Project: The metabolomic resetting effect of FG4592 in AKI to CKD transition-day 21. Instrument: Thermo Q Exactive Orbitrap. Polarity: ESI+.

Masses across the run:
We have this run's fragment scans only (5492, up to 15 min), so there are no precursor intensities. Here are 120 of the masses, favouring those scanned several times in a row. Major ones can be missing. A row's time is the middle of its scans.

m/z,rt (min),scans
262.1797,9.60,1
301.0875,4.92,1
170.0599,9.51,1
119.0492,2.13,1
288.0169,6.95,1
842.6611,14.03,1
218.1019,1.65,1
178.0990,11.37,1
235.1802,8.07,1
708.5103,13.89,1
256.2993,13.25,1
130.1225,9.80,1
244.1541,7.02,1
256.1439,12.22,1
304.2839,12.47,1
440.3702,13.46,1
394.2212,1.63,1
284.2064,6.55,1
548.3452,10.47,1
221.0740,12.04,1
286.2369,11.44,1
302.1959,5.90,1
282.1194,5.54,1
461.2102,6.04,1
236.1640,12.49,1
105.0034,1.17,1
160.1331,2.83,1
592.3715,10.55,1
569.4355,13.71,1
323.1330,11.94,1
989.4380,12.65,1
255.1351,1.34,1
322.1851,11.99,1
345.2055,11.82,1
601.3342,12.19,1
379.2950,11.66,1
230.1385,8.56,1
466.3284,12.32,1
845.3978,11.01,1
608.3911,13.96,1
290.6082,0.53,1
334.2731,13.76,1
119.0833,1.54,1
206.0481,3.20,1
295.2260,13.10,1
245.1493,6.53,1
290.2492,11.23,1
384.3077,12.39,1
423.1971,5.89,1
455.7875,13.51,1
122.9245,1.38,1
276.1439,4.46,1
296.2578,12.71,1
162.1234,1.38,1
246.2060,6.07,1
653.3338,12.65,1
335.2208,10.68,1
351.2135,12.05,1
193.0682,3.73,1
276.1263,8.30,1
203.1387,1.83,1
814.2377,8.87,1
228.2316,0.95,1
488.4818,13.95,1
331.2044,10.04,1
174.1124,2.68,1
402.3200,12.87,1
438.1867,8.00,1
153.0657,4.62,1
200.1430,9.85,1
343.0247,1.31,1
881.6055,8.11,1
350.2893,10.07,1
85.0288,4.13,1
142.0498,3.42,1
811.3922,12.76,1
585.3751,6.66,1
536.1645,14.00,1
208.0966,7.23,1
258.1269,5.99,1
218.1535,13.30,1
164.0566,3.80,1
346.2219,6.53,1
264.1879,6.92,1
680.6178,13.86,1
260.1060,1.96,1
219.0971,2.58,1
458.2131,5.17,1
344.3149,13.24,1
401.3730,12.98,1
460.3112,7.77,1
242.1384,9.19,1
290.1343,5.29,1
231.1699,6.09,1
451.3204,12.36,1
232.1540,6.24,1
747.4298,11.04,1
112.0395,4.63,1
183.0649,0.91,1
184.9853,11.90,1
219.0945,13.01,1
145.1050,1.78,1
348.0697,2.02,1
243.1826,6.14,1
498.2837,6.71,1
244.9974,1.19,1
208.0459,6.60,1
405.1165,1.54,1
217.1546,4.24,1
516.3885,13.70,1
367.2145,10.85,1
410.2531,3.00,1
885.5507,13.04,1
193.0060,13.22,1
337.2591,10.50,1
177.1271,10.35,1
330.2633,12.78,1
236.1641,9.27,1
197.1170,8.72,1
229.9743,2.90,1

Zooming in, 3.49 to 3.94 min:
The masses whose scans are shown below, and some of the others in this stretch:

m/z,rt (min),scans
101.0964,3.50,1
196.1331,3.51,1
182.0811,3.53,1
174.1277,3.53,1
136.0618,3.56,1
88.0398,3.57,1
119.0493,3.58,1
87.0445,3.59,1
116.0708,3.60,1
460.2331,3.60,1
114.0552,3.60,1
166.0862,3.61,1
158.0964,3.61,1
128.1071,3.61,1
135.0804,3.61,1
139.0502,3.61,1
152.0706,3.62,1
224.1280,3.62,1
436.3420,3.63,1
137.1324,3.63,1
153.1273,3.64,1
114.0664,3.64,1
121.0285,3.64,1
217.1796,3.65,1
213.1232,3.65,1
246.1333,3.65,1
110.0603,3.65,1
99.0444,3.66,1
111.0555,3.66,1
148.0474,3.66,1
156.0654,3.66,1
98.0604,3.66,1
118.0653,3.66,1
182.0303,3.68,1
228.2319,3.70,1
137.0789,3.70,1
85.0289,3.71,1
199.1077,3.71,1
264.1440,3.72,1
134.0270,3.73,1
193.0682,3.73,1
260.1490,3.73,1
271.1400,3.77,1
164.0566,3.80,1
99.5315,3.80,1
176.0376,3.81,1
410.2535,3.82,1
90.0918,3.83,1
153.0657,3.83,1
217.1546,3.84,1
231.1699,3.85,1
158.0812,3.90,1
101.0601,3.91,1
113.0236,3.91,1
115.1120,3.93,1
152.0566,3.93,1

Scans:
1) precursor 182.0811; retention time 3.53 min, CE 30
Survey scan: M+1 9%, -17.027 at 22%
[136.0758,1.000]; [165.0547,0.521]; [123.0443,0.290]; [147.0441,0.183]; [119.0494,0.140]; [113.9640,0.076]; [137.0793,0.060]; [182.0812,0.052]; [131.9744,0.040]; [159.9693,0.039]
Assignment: C9H11NO3, seen as [M+H]+. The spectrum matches Tyrosine, NC(Cc1ccc(O)cc1)C(=O)O (MSI level 2).
Peaks:
119.0494: C8H7O+ (CH5NO2 lost)
123.0443: C7H7O2+ (C2H5NO lost)
136.0758: C8H10NO+ (CH2O2 lost)
147.0441: C9H7O2+ (H2O + NH3 lost)
165.0547: C9H9O3+ (NH3 lost)
182.0812: precursor

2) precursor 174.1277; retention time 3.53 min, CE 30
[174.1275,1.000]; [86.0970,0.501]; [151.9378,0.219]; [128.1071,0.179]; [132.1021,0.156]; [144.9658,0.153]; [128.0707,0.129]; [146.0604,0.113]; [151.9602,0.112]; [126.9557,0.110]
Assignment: Likely formula C12H15N ([M+H]+, ion C12H16N+). The spectrum may be mixed.

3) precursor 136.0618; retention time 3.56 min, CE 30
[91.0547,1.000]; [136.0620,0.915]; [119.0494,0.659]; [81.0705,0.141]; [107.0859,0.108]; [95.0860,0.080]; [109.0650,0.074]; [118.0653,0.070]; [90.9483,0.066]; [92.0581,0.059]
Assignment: The ion is C5H6N5+. The spectrum may be mixed.

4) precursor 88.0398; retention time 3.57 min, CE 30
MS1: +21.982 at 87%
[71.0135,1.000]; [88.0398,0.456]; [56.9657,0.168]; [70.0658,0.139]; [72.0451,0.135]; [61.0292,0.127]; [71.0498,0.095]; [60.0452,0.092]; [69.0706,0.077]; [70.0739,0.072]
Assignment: Neutral losses: NH3 to 71.0135, HCN to 61.0292. Fragments with one fitting formula: 72.0451 C3H6NO+, 71.0135 C3H3O2+. No confident formula. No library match.

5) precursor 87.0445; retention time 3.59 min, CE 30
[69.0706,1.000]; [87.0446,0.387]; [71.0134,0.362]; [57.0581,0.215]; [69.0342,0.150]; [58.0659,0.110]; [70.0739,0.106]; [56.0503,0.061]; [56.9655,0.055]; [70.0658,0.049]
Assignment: Best ion formula, uncertain: C4H7O2+. The spectrum may be mixed.

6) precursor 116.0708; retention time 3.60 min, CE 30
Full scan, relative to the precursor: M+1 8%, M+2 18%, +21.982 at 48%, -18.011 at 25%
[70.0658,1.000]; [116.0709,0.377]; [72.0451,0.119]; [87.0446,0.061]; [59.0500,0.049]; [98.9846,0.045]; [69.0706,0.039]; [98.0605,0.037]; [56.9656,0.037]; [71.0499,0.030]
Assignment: [M+H]+ of C5H9NO2; probably Proline, O=C(O)C1CCCN1 or a near isomer. Estimated probability 0.81.
Possible structures for C5H9NO2 [M+H]+ (probability):
Proline, O=C(O)C1CCCN1 (40%)
not listed (60%)
Peaks:
59.0500: C3H7O+ (C2H3NO lost)
70.0658: C4H8N+ (CH2O2 lost)
72.0451: C3H6NO+ (C2H4O lost)
87.0446: C4H7O2+ (CH3N lost)
116.0709: precursor

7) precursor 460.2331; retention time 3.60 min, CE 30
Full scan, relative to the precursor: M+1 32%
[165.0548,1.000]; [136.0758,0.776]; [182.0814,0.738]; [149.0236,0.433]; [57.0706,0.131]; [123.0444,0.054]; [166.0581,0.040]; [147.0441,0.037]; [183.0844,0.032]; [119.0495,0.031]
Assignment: Tentative formulas, best first: C25H34NO7+ 0.52; C20H39NNaO7S+ 0.13. Assuming C25H34NO7+: peaks explained: 182.0814 C9H12NO3+, 165.0548 C9H9O3+, 149.0236 C8H5O3+, 123.0444 C7H7O2+, 57.0706 C4H9+. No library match.

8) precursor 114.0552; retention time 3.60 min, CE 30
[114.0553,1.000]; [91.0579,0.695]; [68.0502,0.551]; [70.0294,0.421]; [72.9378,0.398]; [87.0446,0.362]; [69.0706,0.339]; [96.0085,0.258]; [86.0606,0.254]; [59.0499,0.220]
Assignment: Likely formula C5H7NO2 ([M+H]+, ion C5H8NO2+). Estimated probability 0.78. The spectrum may be mixed.
Peaks:
59.0499: C3H7O+ (C2HNO lost)
68.0502: C4H6N+ (CH2O2 lost)
70.0294: C3H4NO+ (C2H4O lost)
86.0606: C4H8NO+ (CO lost)
87.0446: C4H7O2+ (HCN lost)
114.0553: precursor

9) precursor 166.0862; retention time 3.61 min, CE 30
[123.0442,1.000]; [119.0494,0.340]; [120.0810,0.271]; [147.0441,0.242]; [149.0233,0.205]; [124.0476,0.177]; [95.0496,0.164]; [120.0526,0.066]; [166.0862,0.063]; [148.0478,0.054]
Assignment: Likely formula C9H11NO2 ([M+H]+, ion C9H12NO2+). Estimated probability 0.78. The spectrum may be mixed.
Peaks:
95.0496: C6H7O+ (C3H5NO lost)
119.0494: C8H7O+ (CH5NO lost)
120.0810: C8H10N+ (CH2O2 lost)
123.0442: C7H7O2+ (C2H5N lost)
166.0862: precursor

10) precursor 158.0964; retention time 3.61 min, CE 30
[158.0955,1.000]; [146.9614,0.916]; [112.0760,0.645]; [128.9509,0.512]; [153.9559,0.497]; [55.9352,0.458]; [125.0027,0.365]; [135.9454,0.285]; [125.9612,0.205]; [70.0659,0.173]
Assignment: No confident formula. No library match. The spectrum may be mixed.

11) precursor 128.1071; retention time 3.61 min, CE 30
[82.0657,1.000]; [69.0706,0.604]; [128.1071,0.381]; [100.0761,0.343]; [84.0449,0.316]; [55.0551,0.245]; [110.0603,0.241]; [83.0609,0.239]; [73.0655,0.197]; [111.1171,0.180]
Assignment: Likely formula C7H13NO ([M+H]+, ion C7H14NO+). Estimated probability 0.76. The spectrum may be mixed.
Peaks:
55.0551: C4H7+ (C3H7NO lost)
69.0706: C5H9+ (C2H5NO lost)
73.0655: C4H9O+ (C3H5N lost)
82.0657: C5H8N+ (C2H6O lost)
84.0449: C4H6NO+ (C3H8 lost)
100.0761: C5H10NO+ (C2H4 lost)
128.1071: precursor

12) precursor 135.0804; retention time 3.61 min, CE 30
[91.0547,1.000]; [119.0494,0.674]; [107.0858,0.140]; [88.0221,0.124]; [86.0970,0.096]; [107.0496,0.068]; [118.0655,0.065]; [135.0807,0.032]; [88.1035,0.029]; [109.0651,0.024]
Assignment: Likely formula C9H10O ([M+H]+, ion C9H11O+). Estimated probability 0.74. The spectrum may be mixed.
Possible structures for C9H10O [M+H]+ (probability):
Cinnamic alcohol, OCC=Cc1ccccc1 (7%)
Indanol, OC1CCc2ccccc21 (3%)
not listed (90%)
Peaks:
91.0547: C7H7+ (C2H4O lost)
107.0496: C7H7O+ (C2H4 lost)
107.0858: C8H11+ (CO lost)
119.0494: C8H7O+ (CH4 lost)
135.0807: precursor

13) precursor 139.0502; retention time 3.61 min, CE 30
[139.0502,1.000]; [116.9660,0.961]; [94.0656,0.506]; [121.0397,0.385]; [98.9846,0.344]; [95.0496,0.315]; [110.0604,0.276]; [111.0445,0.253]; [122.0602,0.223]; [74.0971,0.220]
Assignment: Likely formula C6H6N2O2 ([M+H]+, ion C6H7N2O2+). The spectrum may be mixed.

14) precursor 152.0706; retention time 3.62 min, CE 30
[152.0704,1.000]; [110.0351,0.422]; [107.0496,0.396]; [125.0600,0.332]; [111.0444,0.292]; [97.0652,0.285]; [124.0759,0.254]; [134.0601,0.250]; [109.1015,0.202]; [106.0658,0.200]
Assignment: The ion is C8H10NO2+. Estimated probability 0.99. The spectrum may be mixed.
Peaks:
97.0652: C6H9O+ (C2HNO lost)
106.0658: C7H8N+ (CH2O2 lost)
107.0496: C7H7O+ (CH3NO lost)
111.0444: C6H7O2+ (C2H3N lost)
124.0759: C7H10NO+ (CO lost)
125.0600: C7H9O2+ (HCN lost)
134.0601: C8H8NO+ (H2O lost)
152.0704: precursor

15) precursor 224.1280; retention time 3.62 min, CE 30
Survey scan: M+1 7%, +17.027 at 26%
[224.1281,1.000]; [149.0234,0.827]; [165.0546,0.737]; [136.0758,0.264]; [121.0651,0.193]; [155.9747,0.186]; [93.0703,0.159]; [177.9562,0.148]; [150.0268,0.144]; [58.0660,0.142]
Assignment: Best ion formula, uncertain: C12H18NO3+. Estimated probability 0.55.
Peaks:
58.0660: C3H8N+
93.0703: C7H9+
121.0651: C8H9O+
136.0758: C8H10NO+ (C4H8O2 lost)
165.0546: C9H9O3+ (C3H9N lost)
224.1281: precursor

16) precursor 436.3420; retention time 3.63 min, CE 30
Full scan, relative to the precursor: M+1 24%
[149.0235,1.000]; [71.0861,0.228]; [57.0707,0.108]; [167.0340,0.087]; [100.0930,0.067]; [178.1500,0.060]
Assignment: Likely formula C26H42O4 ([M+NH4]+, ion C26H46NO4+). Estimated probability 0.92. Class: Benzene and substituted derivatives.
Possible structures for C26H42O4 [M+NH4]+ (probability):
Dinonyl phthalate, CCCCCCCCCOC(=O)c1ccccc1C(=O)OCCCCCCCCC (11%)
Octyl decyl phthalate, CCCCCCCCCCOC(=O)c1ccccc1C(=O)OCCCCCCCC (5%)
1-O-heptyl 2-O-undecyl benzene-1,2-dicarboxylate, CCCCCCCCCCCOC(=O)c1ccccc1C(=O)OCCCCCCC (4%)
bis(2-ethylheptyl) benzene-1,2-dicarboxylate, CCCCCC(CC)COC(=O)c1ccccc1C(=O)OCC(CC)CCCCC (3%)
not listed (77%)
Peaks:
57.0707: C4H9+
71.0861: C5H11+
149.0235: C8H5O3+
167.0340: C8H7O4+

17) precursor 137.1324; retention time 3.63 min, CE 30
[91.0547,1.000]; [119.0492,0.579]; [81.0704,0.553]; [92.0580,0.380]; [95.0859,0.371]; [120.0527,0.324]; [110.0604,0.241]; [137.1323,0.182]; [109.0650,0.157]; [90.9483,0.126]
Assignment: The ion is C10H17+. The spectrum may be mixed.

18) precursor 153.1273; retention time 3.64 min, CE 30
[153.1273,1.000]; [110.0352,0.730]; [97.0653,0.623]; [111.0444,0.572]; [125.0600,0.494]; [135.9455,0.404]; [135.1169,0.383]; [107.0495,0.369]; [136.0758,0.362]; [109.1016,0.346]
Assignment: The ion is C10H17O+. The spectrum may be mixed.

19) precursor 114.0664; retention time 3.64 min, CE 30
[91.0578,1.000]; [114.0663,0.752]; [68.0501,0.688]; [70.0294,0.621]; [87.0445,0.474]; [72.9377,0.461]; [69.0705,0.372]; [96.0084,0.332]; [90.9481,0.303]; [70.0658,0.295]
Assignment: Best ion formula, uncertain: C4H8N3O+. The call may need more than this one scan. The spectrum may be mixed.

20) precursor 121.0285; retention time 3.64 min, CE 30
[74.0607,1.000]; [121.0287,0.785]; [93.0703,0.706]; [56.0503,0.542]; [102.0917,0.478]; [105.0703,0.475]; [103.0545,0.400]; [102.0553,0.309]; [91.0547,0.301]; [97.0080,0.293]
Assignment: Best ion formula, uncertain: C7H5O2+. The call may need more than this one scan. Much of the strong signal is not assigned to this ion. The spectrum may be mixed.

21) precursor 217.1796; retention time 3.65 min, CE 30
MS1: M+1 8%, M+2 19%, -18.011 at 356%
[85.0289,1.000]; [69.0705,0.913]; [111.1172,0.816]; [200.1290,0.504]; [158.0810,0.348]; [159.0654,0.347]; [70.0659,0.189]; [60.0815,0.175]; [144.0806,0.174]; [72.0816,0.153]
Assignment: Fragments with one fitting formula: 111.1172 C8H15+, 69.0705 C5H9+. No confident formula. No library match.

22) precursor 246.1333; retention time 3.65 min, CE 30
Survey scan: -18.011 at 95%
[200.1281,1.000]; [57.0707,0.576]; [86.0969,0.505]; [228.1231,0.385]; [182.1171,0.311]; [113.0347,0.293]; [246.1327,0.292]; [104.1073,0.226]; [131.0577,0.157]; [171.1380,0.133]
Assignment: Likely formula C11H19NO5 ([M+H]+, ion C11H20NO5+). Estimated probability 0.86. Class: Carboxylic acids and derivatives.
Possible structures for C11H19NO5 [M+H]+ (probability):
CC(C)CC(C(=O)O)N1CC(O)CC1C(=O)O (24%)
CCC(C)C(C(=O)O)N1CC(O)CC1C(=O)O (in silico) (5%)
not listed (71%)
Peaks:
57.0707: C4H9+
86.0969: C5H12N+
104.1073: C5H14NO+
171.1380: C10H19O2+ (CHNO3 lost)
182.1171: C10H16NO2+ (CH2O2 + H2O lost)
200.1281: C10H18NO3+ (CH2O2 lost)
228.1231: C11H18NO4+ (H2O lost)
246.1327: precursor

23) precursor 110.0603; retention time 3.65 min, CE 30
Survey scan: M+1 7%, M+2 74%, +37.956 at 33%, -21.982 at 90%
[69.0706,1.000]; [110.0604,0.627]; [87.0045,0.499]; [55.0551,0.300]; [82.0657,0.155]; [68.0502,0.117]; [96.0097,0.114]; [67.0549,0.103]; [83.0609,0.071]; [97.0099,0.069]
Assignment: The ion is C6H8NO+. May be an in-source fragment. Much of the strong signal is not assigned to this ion.

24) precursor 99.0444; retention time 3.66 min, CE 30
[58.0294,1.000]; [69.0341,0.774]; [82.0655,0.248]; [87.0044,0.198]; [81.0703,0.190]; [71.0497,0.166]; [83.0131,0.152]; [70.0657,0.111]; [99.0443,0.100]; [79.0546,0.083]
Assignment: Neutral losses: CH2O to 69.0341. Fragments with one fitting formula: 83.0131 C4H3O2+, 71.0497 C4H7O+, 69.0341 C4H5O+, 58.0294 C2H4NO+. No confident formula. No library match. The spectrum may be mixed.

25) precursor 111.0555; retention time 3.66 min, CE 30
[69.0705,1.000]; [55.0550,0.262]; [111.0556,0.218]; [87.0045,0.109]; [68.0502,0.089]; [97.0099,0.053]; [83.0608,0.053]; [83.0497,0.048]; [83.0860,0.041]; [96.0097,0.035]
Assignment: Best ion formula, uncertain: C5H7N2O+. The call may need more than this one scan. Much of the strong signal is not assigned to this ion. The spectrum may be mixed.

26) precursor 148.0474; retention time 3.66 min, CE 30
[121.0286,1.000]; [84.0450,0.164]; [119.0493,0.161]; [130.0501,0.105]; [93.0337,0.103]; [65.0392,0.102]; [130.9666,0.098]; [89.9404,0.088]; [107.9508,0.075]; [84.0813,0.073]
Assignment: Fragments with one fitting formula: 84.0450 C4H6NO+. No confident formula. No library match. The spectrum may be mixed.

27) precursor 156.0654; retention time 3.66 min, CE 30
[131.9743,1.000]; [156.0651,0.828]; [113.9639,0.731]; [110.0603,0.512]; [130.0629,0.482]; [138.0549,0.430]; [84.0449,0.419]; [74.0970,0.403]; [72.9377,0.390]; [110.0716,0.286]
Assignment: The ion is C7H10NO3+. This ion alone may not settle the call. The spectrum may be mixed.

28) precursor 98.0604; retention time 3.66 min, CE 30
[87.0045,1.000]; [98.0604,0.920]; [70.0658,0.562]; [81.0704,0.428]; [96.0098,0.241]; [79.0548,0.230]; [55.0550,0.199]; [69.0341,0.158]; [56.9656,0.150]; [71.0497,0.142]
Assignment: Neutral losses: CO to 70.0658. Fragments with one fitting formula: 71.0497 C4H7O+, 70.0658 C4H8N+, 69.0341 C4H5O+. No confident formula. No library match. The spectrum may be mixed.

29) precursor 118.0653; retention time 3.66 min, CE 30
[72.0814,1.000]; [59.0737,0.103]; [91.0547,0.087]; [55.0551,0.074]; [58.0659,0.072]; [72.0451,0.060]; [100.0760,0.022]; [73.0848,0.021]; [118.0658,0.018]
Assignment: The ion is C8H8N+. The spectrum may be mixed.

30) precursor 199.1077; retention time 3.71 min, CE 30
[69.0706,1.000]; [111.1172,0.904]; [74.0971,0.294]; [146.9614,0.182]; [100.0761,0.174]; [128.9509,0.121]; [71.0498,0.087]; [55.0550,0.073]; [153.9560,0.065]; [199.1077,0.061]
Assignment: The ion is C9H15N2O3+. Estimated probability 0.90.
Peaks:
55.0550: C4H7+
69.0706: C5H9+
71.0498: C4H7O+
74.0971: C4H12N+
100.0761: C5H10NO+ (C4H5NO2 lost)
111.1172: C8H15+ (CN2O3 lost)
199.1077: precursor

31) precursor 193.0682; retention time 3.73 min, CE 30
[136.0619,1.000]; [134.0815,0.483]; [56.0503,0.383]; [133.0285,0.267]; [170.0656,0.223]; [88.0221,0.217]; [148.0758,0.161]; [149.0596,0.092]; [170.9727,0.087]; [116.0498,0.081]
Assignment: Fragments with one fitting formula: 116.0498 C8H6N+. No confident formula. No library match. The spectrum may be mixed.

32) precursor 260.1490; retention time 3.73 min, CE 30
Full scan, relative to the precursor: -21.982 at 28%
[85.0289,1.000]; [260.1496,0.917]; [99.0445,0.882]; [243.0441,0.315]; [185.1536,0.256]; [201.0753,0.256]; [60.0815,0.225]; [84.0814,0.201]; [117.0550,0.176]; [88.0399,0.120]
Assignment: [M+H]+ of CAR 5:1;O, C12H21NO5 (rule-based lipid annotation).
Peaks:
60.0815: C3H10N+
84.0814: C5H10N+
85.0289: C4H5O2+
88.0399: C3H6NO2+
99.0445: C5H7O2+
117.0550: C5H9O3+
185.1536: C11H21O2+ (CHNO3 lost)
201.0753: C9H13O5+ (C3H9N lost)
260.1496: precursor

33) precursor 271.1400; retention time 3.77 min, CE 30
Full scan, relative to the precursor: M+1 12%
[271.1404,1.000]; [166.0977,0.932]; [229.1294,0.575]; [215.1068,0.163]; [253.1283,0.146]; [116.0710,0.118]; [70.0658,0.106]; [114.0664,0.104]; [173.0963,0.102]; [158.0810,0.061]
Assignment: Likely formula C11H18N4O4 ([M+H]+, ion C11H19N4O4+). Estimated probability 0.93.
Possible structures for C11H18N4O4 [M+H]+ (probability):
CC(=O)NC(CCCN=C1NC(=O)C(C)N1)C(=O)O (in silico) (20%)
not listed (80%)
Peaks:
70.0658: C4H8N+
114.0664: C4H8N3O+
116.0710: C5H10NO2+
158.0810: C7H12NO3+
166.0977: C8H12N3O+
229.1294: C9H17N4O3+ (C2H2O lost)
271.1404: precursor

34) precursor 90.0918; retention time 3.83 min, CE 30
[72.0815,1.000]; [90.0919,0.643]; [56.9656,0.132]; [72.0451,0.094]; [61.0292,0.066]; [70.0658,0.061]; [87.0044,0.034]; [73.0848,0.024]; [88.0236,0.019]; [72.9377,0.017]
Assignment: Neutral losses: H2O to 72.0815. Fragments with one fitting formula: 72.0815 C4H10N+. No confident formula. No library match. The spectrum may be mixed.

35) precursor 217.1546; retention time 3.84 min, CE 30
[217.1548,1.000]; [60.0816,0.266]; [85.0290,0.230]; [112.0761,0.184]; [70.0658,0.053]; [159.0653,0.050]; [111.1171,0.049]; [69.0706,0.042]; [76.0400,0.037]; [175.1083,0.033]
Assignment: The ion is C10H21N2O3+. Estimated probability 0.93.
Peaks:
60.0816: C3H10N+
69.0706: C5H9+
70.0658: C4H8N+
76.0400: C2H6NO2+
85.0290: C4H5O2+
111.1171: C8H15+
112.0761: C6H10NO+
175.1083: C7H15N2O3+ (C3H6 lost)
217.1548: precursor

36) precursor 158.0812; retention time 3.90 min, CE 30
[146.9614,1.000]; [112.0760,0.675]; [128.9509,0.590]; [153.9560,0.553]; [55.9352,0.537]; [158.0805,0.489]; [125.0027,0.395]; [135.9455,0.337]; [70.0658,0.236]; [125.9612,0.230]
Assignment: The ion is C7H12NO3+. A better scan would help confirm this. Much of the strong signal is not assigned to this ion. The spectrum may be mixed.

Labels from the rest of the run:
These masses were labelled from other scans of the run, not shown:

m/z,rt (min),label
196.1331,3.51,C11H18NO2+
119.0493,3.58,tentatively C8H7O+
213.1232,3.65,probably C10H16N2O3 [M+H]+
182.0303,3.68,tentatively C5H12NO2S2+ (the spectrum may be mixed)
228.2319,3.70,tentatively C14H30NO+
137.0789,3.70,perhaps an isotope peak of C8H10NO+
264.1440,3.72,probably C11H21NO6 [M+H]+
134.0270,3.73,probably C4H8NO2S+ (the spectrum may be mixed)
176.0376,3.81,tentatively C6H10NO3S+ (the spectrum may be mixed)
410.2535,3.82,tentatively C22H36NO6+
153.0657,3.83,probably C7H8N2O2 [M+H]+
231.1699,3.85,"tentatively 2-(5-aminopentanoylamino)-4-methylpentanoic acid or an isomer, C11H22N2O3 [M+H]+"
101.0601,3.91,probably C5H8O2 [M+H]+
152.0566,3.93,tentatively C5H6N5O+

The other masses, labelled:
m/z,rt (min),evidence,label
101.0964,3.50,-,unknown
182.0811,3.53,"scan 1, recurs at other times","putatively Tyrosine, C9H11NO3 [M+H]+ (perhaps background, or a peak's tail)"
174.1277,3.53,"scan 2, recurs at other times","probably C12H15N [M+H]+ (the spectrum may be mixed) (perhaps background, or a peak's tail)"
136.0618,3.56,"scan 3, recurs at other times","probably C5H6N5+ (the spectrum may be mixed) (perhaps background, or a peak's tail)"
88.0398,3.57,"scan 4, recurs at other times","unknown (perhaps background, or a peak's tail)"
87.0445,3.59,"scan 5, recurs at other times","tentatively C4H7O2+ (the spectrum may be mixed) (perhaps background, or a peak's tail)"
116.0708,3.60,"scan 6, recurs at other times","likely Proline or an isomer, C5H9NO2 [M+H]+ (perhaps background, or a peak's tail)"
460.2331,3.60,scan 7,unknown
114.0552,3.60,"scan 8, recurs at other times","probably C5H7NO2 [M+H]+ (the spectrum may be mixed) (perhaps background, or a peak's tail)"
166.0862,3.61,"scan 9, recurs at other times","probably C9H11NO2 [M+H]+ (the spectrum may be mixed) (perhaps background, or a peak's tail)"
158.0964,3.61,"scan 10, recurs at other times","unknown (perhaps background, or a peak's tail)"
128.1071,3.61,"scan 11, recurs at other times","probably C7H13NO [M+H]+ (the spectrum may be mixed) (perhaps background, or a peak's tail)"
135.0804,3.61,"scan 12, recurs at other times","probably C9H10O [M+H]+ (the spectrum may be mixed) (perhaps background, or a peak's tail)"
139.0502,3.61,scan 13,probably C6H6N2O2 [M+H]+ (the spectrum may be mixed)
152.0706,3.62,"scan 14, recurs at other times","C8H10NO2+ (the spectrum may be mixed) (perhaps background, or a peak's tail)"
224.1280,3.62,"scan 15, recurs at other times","tentatively C12H18NO3+ (perhaps background, or a peak's tail)"
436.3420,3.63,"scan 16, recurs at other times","probably C26H42O4 [M+NH4]+ (perhaps background, or a peak's tail)"
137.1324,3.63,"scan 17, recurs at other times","probably C10H17+ (the spectrum may be mixed) (perhaps background, or a peak's tail)"
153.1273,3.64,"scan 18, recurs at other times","probably C10H17O+ (the spectrum may be mixed) (perhaps background, or a peak's tail)"
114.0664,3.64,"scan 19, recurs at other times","tentatively C4H8N3O+ (the spectrum may be mixed) (perhaps background, or a peak's tail)"
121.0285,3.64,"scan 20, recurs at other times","tentatively C7H5O2+ (the spectrum may be mixed) (perhaps background, or a peak's tail)"
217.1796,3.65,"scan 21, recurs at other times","unknown (perhaps background, or a peak's tail)"
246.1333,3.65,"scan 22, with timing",probably [M+H-H2O]+ of the molecule that gives 264.1440 (C11H21NO6)
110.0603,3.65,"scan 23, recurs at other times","probably C6H8NO+ (the spectrum may be mixed) (perhaps background, or a peak's tail)"
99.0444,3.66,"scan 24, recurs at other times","unknown (perhaps background, or a peak's tail)"
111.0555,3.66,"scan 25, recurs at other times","tentatively C5H7N2O+ (the spectrum may be mixed) (perhaps background, or a peak's tail)"
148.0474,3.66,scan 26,unknown
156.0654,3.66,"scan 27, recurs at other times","probably C7H10NO3+ (the spectrum may be mixed) (perhaps background, or a peak's tail)"
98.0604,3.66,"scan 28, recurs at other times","unknown (perhaps background, or a peak's tail)"
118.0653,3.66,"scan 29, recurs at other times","probably C8H8N+ (the spectrum may be mixed) (perhaps background, or a peak's tail)"
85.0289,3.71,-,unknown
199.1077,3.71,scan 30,C9H15N2O3+
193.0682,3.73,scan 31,unknown
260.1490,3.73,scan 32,"CAR 5:1;O, C12H21NO5 [M+H]+"
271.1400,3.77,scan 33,probably C11H18N4O4 [M+H]+
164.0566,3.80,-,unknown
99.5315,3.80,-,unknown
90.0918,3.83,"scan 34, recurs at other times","unknown (perhaps background, or a peak's tail)"
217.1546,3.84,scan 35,C10H21N2O3+
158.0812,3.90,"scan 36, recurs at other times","probably C7H12NO3+ (the spectrum may be mixed) (perhaps background, or a peak's tail)"
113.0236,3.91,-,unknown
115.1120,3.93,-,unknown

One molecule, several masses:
- At 3.72 min, 2 masses probably come from one molecule, C11H21NO6: 264.1440 [M+H]+ and 246.1333 [M+H-H2O]+.